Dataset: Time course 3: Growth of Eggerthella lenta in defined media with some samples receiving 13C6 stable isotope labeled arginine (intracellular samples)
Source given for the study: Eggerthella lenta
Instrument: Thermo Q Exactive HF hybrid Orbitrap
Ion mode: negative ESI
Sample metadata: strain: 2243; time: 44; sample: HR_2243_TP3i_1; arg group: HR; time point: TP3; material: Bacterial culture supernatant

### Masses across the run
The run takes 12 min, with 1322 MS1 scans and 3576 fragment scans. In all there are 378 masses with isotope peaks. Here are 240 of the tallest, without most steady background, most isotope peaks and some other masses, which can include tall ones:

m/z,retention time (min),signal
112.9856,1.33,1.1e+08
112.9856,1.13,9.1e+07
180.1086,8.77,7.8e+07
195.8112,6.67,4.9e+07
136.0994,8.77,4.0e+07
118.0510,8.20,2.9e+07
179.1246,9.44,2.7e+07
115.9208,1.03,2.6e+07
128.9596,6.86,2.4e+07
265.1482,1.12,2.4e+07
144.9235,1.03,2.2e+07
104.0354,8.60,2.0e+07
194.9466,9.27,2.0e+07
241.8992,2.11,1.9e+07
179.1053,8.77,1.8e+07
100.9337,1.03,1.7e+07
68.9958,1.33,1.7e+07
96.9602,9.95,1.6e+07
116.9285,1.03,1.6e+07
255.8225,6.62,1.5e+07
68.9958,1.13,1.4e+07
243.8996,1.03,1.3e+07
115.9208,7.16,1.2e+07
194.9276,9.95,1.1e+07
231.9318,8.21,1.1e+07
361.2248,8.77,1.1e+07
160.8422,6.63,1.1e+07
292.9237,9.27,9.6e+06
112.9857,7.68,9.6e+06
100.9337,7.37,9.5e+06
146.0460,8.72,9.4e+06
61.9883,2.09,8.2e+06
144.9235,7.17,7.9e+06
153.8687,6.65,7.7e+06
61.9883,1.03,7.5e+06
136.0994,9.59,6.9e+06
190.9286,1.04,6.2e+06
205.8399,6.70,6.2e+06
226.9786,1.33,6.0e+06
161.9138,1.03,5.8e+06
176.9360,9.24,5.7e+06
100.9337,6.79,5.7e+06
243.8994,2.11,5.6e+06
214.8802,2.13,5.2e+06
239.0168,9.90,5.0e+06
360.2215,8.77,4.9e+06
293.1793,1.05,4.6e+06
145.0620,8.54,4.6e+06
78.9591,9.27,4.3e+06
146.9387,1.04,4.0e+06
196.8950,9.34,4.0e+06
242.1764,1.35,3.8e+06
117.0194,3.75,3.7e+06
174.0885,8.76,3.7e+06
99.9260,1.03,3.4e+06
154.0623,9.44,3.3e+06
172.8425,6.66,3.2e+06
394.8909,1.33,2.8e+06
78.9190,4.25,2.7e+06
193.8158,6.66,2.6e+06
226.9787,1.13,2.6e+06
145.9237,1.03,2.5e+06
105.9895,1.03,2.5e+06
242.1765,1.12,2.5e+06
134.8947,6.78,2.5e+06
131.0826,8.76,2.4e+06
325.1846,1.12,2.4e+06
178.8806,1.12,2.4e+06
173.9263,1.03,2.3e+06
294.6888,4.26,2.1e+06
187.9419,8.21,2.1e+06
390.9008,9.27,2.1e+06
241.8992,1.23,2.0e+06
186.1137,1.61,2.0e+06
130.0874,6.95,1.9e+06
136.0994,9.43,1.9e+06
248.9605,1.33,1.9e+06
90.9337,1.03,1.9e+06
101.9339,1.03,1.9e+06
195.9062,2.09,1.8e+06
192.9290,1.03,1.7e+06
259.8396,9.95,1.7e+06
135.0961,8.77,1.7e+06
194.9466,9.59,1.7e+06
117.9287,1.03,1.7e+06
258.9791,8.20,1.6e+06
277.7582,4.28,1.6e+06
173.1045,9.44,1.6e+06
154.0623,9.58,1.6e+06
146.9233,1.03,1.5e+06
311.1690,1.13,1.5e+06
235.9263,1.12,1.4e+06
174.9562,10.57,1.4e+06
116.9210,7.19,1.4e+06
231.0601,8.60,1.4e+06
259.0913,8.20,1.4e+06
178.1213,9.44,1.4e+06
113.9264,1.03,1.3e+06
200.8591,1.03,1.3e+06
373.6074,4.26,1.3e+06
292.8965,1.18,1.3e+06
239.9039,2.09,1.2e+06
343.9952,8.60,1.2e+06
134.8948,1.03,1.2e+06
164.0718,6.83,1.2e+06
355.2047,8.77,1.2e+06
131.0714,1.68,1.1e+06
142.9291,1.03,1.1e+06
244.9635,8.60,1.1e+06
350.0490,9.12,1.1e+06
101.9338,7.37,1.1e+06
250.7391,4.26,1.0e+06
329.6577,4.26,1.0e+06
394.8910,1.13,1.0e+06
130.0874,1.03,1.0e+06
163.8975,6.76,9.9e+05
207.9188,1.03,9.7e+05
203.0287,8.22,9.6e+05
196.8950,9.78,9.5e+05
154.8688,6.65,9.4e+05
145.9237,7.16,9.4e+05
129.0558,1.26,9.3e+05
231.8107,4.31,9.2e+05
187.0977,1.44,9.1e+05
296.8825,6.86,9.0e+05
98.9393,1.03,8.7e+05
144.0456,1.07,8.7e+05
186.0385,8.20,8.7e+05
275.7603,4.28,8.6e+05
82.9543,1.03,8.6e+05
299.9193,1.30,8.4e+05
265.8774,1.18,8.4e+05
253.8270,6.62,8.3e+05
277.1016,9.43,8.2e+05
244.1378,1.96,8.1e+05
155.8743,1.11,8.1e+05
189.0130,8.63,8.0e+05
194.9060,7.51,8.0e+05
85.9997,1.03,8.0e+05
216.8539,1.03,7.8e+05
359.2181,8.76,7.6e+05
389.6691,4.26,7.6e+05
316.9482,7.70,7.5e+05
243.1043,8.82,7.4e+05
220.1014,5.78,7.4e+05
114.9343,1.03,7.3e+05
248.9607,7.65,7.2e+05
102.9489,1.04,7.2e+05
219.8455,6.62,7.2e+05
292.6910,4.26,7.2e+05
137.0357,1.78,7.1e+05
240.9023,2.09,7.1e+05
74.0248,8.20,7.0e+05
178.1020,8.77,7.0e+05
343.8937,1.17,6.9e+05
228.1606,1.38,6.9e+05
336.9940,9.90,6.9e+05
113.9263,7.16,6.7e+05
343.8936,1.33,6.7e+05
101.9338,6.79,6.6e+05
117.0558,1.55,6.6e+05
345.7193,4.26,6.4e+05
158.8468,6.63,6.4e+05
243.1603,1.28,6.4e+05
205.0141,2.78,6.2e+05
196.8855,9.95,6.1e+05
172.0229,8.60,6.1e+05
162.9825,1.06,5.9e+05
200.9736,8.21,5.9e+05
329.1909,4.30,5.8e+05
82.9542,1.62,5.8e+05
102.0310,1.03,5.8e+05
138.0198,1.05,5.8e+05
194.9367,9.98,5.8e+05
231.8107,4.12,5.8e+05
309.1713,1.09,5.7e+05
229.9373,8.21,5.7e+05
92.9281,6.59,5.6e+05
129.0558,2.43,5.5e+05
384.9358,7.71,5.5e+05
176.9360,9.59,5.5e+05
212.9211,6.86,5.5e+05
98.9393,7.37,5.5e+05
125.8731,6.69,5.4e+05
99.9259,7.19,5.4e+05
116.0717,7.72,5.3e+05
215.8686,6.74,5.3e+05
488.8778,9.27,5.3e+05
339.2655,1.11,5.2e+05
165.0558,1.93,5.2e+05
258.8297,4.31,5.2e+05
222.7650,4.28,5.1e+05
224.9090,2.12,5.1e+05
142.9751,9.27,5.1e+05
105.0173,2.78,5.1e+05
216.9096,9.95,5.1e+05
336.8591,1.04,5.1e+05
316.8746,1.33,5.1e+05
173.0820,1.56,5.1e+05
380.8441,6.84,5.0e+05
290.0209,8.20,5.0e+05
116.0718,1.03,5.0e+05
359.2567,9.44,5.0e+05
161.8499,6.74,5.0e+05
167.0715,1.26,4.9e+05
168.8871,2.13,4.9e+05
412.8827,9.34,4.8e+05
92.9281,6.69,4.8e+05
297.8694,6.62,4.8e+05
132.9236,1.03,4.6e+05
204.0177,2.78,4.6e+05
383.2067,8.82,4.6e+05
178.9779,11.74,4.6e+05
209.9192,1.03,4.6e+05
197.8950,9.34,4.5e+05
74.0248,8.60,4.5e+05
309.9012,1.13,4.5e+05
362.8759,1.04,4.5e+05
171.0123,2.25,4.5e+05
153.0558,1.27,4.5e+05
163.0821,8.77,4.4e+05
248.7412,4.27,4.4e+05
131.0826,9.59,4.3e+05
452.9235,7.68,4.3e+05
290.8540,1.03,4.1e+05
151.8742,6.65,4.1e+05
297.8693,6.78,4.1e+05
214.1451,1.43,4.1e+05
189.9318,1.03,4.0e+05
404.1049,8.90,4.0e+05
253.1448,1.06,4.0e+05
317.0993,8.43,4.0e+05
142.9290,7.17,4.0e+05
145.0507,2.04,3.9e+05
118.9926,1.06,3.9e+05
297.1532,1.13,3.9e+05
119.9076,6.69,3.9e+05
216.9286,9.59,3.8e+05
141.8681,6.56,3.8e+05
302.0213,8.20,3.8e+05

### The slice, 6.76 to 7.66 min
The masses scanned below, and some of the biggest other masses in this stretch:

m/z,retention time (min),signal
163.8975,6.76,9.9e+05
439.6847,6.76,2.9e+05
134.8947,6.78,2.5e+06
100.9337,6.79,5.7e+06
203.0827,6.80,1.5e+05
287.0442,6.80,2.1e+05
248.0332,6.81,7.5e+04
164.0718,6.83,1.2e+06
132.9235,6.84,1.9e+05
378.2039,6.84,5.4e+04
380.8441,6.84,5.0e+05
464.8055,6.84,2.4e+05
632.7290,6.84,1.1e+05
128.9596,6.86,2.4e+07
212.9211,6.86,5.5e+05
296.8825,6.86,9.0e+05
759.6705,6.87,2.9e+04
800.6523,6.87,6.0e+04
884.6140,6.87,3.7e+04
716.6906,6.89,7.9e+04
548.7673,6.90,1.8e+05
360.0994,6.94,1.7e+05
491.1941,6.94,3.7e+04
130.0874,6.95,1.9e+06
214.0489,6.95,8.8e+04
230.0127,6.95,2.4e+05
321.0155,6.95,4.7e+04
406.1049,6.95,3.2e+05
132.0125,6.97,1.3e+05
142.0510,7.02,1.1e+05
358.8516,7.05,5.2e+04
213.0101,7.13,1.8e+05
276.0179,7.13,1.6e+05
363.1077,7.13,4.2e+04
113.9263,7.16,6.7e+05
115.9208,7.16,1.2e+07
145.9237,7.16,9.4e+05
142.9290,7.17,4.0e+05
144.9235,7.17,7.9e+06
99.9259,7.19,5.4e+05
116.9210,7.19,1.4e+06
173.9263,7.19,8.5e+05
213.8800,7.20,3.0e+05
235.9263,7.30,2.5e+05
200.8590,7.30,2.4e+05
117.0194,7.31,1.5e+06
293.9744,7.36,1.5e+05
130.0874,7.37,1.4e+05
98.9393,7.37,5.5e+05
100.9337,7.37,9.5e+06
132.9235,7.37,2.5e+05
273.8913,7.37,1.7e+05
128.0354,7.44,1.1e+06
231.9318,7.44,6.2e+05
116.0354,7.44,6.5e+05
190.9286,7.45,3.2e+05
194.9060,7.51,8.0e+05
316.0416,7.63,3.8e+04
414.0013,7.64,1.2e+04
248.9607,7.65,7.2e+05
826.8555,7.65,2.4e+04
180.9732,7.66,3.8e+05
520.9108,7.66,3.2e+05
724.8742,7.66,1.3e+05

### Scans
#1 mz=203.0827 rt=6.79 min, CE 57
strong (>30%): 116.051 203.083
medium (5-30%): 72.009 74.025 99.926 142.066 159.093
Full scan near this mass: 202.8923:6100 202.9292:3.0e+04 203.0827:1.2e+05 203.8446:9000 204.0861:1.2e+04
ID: C11H12N2O2, seen as [M-H]-. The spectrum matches Tryptophan, NC(Cc1c[nH]c2ccccc12)C(=O)O (MSI level 2).
Peak formulas, by exact mass:
  203.083 precursor
  159.093 C10H11N2-
  142.066 C10H8N-
  116.051 C8H6N-
  74.025 C2H4NO2- glycinate
  72.009 C2H2NO2-

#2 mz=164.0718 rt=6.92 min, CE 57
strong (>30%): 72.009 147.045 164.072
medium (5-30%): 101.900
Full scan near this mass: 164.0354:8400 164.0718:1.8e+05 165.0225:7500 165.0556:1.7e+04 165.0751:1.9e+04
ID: Likely formula C9H11NO2 ([M-H]-, ion C9H10NO2-).
Candidates for C9H11NO2 [M-H]-, with the chance of each:
  16% Phenylalanine, NC(Cc1ccccc1)C(=O)O
  84% not listed
Peak formulas, by exact mass:
  164.072 precursor
  147.045 C9H7O2-
  72.009 C2H2NO2-

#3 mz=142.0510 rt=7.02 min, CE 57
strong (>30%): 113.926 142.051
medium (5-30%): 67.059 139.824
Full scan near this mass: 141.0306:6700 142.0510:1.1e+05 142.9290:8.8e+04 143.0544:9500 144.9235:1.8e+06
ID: Ion formula probably C6H8NO3-. Much of the strong signal is not assigned to this ion.

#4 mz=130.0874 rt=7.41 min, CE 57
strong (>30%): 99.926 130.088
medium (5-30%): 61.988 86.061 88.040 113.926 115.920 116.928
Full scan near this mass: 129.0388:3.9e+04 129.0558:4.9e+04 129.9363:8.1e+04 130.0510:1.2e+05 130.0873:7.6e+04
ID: Ion formula probably C6H12NO2-. A better scan would help confirm this. Much of the strong signal is not assigned to this ion. The spectrum may be mixed.

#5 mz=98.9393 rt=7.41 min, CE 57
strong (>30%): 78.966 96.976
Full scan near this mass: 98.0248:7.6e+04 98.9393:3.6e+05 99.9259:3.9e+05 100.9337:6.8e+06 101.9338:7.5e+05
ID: Reads as inorganic or metal-containing ion. A better scan would help confirm this.

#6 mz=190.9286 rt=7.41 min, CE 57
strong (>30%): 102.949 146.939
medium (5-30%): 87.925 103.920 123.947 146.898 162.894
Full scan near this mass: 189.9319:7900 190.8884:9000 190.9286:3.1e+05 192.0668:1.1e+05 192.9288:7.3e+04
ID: Reads as inorganic or metal-containing ion.

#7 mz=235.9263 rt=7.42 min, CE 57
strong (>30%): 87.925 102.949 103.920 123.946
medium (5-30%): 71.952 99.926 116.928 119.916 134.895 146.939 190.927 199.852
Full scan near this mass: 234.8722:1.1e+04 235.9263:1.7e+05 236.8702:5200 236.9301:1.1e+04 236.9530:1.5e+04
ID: Reads as inorganic or metal-containing ion.

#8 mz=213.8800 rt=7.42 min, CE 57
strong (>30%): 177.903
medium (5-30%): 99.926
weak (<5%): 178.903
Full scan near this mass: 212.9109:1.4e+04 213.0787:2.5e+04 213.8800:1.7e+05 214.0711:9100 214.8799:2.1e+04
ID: Reads as inorganic or metal-containing ion.

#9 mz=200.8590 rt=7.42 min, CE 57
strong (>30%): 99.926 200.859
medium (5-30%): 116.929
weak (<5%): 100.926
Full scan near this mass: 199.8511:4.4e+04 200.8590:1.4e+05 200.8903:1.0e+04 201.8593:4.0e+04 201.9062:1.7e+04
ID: Reads as inorganic or metal-containing ion.

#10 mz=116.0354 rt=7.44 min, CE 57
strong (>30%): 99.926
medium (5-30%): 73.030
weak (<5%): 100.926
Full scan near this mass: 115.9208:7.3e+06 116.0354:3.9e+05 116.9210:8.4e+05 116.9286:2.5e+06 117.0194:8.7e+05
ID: Ion formula C4H6NO3-; adduct and structure open. Much of the strong signal is not assigned to this ion. The spectrum may be mixed.

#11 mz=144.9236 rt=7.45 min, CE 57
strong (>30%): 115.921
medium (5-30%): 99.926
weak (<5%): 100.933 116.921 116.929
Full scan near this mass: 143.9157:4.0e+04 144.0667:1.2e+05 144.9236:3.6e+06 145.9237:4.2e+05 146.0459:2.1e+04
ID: Reads as inorganic or metal-containing ion.

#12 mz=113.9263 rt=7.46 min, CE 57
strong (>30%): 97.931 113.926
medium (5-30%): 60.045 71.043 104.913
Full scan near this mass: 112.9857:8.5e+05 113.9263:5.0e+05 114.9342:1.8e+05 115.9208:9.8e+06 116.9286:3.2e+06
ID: Reads as inorganic or metal-containing ion. A better scan would help confirm this.

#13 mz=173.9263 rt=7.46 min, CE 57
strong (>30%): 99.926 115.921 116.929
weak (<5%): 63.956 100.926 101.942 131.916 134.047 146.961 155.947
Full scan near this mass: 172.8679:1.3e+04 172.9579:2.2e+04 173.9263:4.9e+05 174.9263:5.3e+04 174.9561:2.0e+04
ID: Reads as inorganic or metal-containing ion.

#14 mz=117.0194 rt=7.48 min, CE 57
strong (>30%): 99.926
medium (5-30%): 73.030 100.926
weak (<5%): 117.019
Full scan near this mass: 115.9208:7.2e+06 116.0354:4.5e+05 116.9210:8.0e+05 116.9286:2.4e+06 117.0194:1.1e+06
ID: Ion formula C4H5O4-; adduct and structure open. The spectrum may be mixed.

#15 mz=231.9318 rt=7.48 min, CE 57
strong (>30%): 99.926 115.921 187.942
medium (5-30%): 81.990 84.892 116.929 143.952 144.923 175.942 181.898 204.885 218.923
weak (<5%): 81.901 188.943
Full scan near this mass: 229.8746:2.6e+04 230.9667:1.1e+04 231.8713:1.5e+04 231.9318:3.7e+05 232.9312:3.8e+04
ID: Reads as inorganic or metal-containing ion.

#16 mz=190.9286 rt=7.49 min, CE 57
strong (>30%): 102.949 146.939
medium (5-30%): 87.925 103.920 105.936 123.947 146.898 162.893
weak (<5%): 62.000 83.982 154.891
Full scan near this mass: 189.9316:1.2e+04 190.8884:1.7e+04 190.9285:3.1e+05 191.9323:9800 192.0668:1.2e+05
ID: Reads as inorganic or metal-containing ion.

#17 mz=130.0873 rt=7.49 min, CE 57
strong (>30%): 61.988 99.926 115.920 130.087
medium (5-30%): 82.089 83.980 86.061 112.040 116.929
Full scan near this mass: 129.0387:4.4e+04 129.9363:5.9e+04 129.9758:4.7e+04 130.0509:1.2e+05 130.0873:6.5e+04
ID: Ion formula probably C6H12NO2-. Much of the strong signal is not assigned to this ion. The spectrum may be mixed.

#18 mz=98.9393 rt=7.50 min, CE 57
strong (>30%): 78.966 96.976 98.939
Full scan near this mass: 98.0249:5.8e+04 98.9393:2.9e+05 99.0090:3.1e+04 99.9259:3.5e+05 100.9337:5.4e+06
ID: Reads as inorganic or metal-containing ion. A better scan would help confirm this.

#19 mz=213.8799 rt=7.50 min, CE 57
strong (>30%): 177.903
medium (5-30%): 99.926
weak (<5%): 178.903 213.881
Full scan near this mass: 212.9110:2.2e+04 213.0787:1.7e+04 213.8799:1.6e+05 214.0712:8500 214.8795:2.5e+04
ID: Reads as inorganic or metal-containing ion.

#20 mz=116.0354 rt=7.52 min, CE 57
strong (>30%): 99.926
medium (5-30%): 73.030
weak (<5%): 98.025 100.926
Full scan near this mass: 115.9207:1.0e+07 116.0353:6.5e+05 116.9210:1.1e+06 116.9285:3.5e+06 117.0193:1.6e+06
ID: Ion formula C4H6NO3-; adduct and structure open. Much of the strong signal is not assigned to this ion. The spectrum may be mixed.

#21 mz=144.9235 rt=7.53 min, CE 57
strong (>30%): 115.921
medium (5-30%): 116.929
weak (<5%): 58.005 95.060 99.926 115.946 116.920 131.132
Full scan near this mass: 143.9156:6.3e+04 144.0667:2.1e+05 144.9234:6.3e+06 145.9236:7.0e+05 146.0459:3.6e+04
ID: Reads as inorganic or metal-containing ion.

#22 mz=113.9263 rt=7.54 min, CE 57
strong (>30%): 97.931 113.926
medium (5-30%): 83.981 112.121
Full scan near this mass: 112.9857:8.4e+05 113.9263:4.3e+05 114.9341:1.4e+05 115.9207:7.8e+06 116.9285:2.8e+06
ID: Reads as inorganic or metal-containing ion. A better scan would help confirm this.

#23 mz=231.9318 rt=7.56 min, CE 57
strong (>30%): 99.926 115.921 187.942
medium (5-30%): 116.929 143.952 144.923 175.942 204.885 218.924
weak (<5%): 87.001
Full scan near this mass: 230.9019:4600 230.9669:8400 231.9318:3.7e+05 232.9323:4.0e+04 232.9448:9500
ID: Reads as inorganic or metal-containing ion.

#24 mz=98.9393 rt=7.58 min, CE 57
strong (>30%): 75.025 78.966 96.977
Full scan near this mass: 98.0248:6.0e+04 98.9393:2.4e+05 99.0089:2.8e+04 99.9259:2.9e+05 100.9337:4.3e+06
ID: Reads as inorganic or metal-containing ion. A better scan would help confirm this.

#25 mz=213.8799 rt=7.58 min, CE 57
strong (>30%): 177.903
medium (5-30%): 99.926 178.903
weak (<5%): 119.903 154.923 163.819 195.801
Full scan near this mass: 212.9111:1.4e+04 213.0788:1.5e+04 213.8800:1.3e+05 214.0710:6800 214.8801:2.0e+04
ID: Reads as inorganic or metal-containing ion.

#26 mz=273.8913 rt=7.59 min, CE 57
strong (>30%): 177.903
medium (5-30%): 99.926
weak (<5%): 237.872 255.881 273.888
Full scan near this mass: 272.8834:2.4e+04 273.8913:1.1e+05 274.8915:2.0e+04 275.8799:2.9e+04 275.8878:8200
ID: Reads as inorganic or metal-containing ion.

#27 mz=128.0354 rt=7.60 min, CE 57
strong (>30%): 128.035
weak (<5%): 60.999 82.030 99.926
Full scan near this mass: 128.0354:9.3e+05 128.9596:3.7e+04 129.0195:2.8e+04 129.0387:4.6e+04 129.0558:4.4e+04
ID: Ion formula C5H6NO3-; adduct and structure open.

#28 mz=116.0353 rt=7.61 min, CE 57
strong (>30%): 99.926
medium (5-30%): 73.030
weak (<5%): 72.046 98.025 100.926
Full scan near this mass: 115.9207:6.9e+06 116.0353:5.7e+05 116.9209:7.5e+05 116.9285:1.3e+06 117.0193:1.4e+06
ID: Ion formula C4H6NO3-; adduct and structure open. Much of the strong signal is not assigned to this ion. The spectrum may be mixed.

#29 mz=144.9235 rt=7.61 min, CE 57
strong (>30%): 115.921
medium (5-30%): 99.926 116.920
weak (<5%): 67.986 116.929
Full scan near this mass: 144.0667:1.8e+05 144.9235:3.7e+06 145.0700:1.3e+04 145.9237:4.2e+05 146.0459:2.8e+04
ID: Reads as inorganic or metal-containing ion.

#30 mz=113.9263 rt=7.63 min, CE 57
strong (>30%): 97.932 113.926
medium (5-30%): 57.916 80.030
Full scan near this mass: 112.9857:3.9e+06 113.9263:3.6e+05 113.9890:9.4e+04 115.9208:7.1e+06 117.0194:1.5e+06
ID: Reads as inorganic or metal-containing ion.

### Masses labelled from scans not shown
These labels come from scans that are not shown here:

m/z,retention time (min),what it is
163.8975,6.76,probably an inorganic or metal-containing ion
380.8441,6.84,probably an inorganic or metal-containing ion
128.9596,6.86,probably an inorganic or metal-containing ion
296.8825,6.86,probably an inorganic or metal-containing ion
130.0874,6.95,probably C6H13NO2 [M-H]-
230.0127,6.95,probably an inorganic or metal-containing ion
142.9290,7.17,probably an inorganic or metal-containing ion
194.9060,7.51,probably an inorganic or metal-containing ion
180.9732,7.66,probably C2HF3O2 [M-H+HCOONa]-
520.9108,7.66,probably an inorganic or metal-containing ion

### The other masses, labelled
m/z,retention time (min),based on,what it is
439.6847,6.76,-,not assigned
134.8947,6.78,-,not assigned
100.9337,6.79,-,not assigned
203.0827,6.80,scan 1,"putatively Tryptophan, C11H12N2O2 [M-H]-"
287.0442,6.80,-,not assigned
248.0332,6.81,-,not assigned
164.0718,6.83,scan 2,probably C9H11NO2 [M-H]-
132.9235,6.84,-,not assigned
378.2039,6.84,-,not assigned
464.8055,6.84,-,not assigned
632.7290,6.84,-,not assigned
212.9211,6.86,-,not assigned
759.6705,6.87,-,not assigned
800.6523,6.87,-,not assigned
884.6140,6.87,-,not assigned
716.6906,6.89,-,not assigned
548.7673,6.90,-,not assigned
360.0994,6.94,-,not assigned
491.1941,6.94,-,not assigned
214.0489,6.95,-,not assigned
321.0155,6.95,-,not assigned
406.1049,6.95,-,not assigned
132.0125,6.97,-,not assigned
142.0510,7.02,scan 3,tentatively C6H8NO3- (the spectrum may be mixed)
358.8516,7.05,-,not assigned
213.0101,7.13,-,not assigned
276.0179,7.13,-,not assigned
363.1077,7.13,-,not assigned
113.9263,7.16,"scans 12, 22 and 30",probably an inorganic or metal-containing ion
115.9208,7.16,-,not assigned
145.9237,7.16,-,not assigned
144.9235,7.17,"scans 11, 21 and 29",probably an inorganic or metal-containing ion
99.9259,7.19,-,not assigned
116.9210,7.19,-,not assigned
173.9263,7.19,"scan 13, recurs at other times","probably an inorganic or metal-containing ion (perhaps background, or a peak's tail)"
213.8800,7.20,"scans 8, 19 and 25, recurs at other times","probably an inorganic or metal-containing ion (perhaps background, or a peak's tail)"
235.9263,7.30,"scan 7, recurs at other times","probably an inorganic or metal-containing ion (perhaps background, or a peak's tail)"
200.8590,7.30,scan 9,probably an inorganic or metal-containing ion
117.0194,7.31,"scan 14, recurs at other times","probably C4H5O4- (the spectrum may be mixed) (perhaps background, or a peak's tail)"
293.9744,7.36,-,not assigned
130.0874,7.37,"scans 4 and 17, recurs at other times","tentatively C6H12NO2- (the spectrum may be mixed) (perhaps background, or a peak's tail)"
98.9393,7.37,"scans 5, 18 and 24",probably an inorganic or metal-containing ion
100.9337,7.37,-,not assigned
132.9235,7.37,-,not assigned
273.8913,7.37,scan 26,probably an inorganic or metal-containing ion
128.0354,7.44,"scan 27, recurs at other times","probably C5H6NO3- (perhaps background, or a peak's tail)"
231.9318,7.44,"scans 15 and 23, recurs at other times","probably an inorganic or metal-containing ion (perhaps background, or a peak's tail)"
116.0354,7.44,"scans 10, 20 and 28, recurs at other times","probably C4H6NO3- (the spectrum may be mixed) (perhaps background, or a peak's tail)"
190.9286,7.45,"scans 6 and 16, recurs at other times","probably an inorganic or metal-containing ion (perhaps background, or a peak's tail)"
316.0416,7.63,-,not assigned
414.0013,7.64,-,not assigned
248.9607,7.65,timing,probably [2M+Na-2H]- of the molecule that gives 180.9732 (C2HF3O2)
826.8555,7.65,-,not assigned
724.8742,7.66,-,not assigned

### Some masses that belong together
- At 7.66 min, 2 masses probably come from one molecule, C2HF3O2: 180.9732 [M-H+HCOONa]- and 248.9607 [2M+Na-2H]-.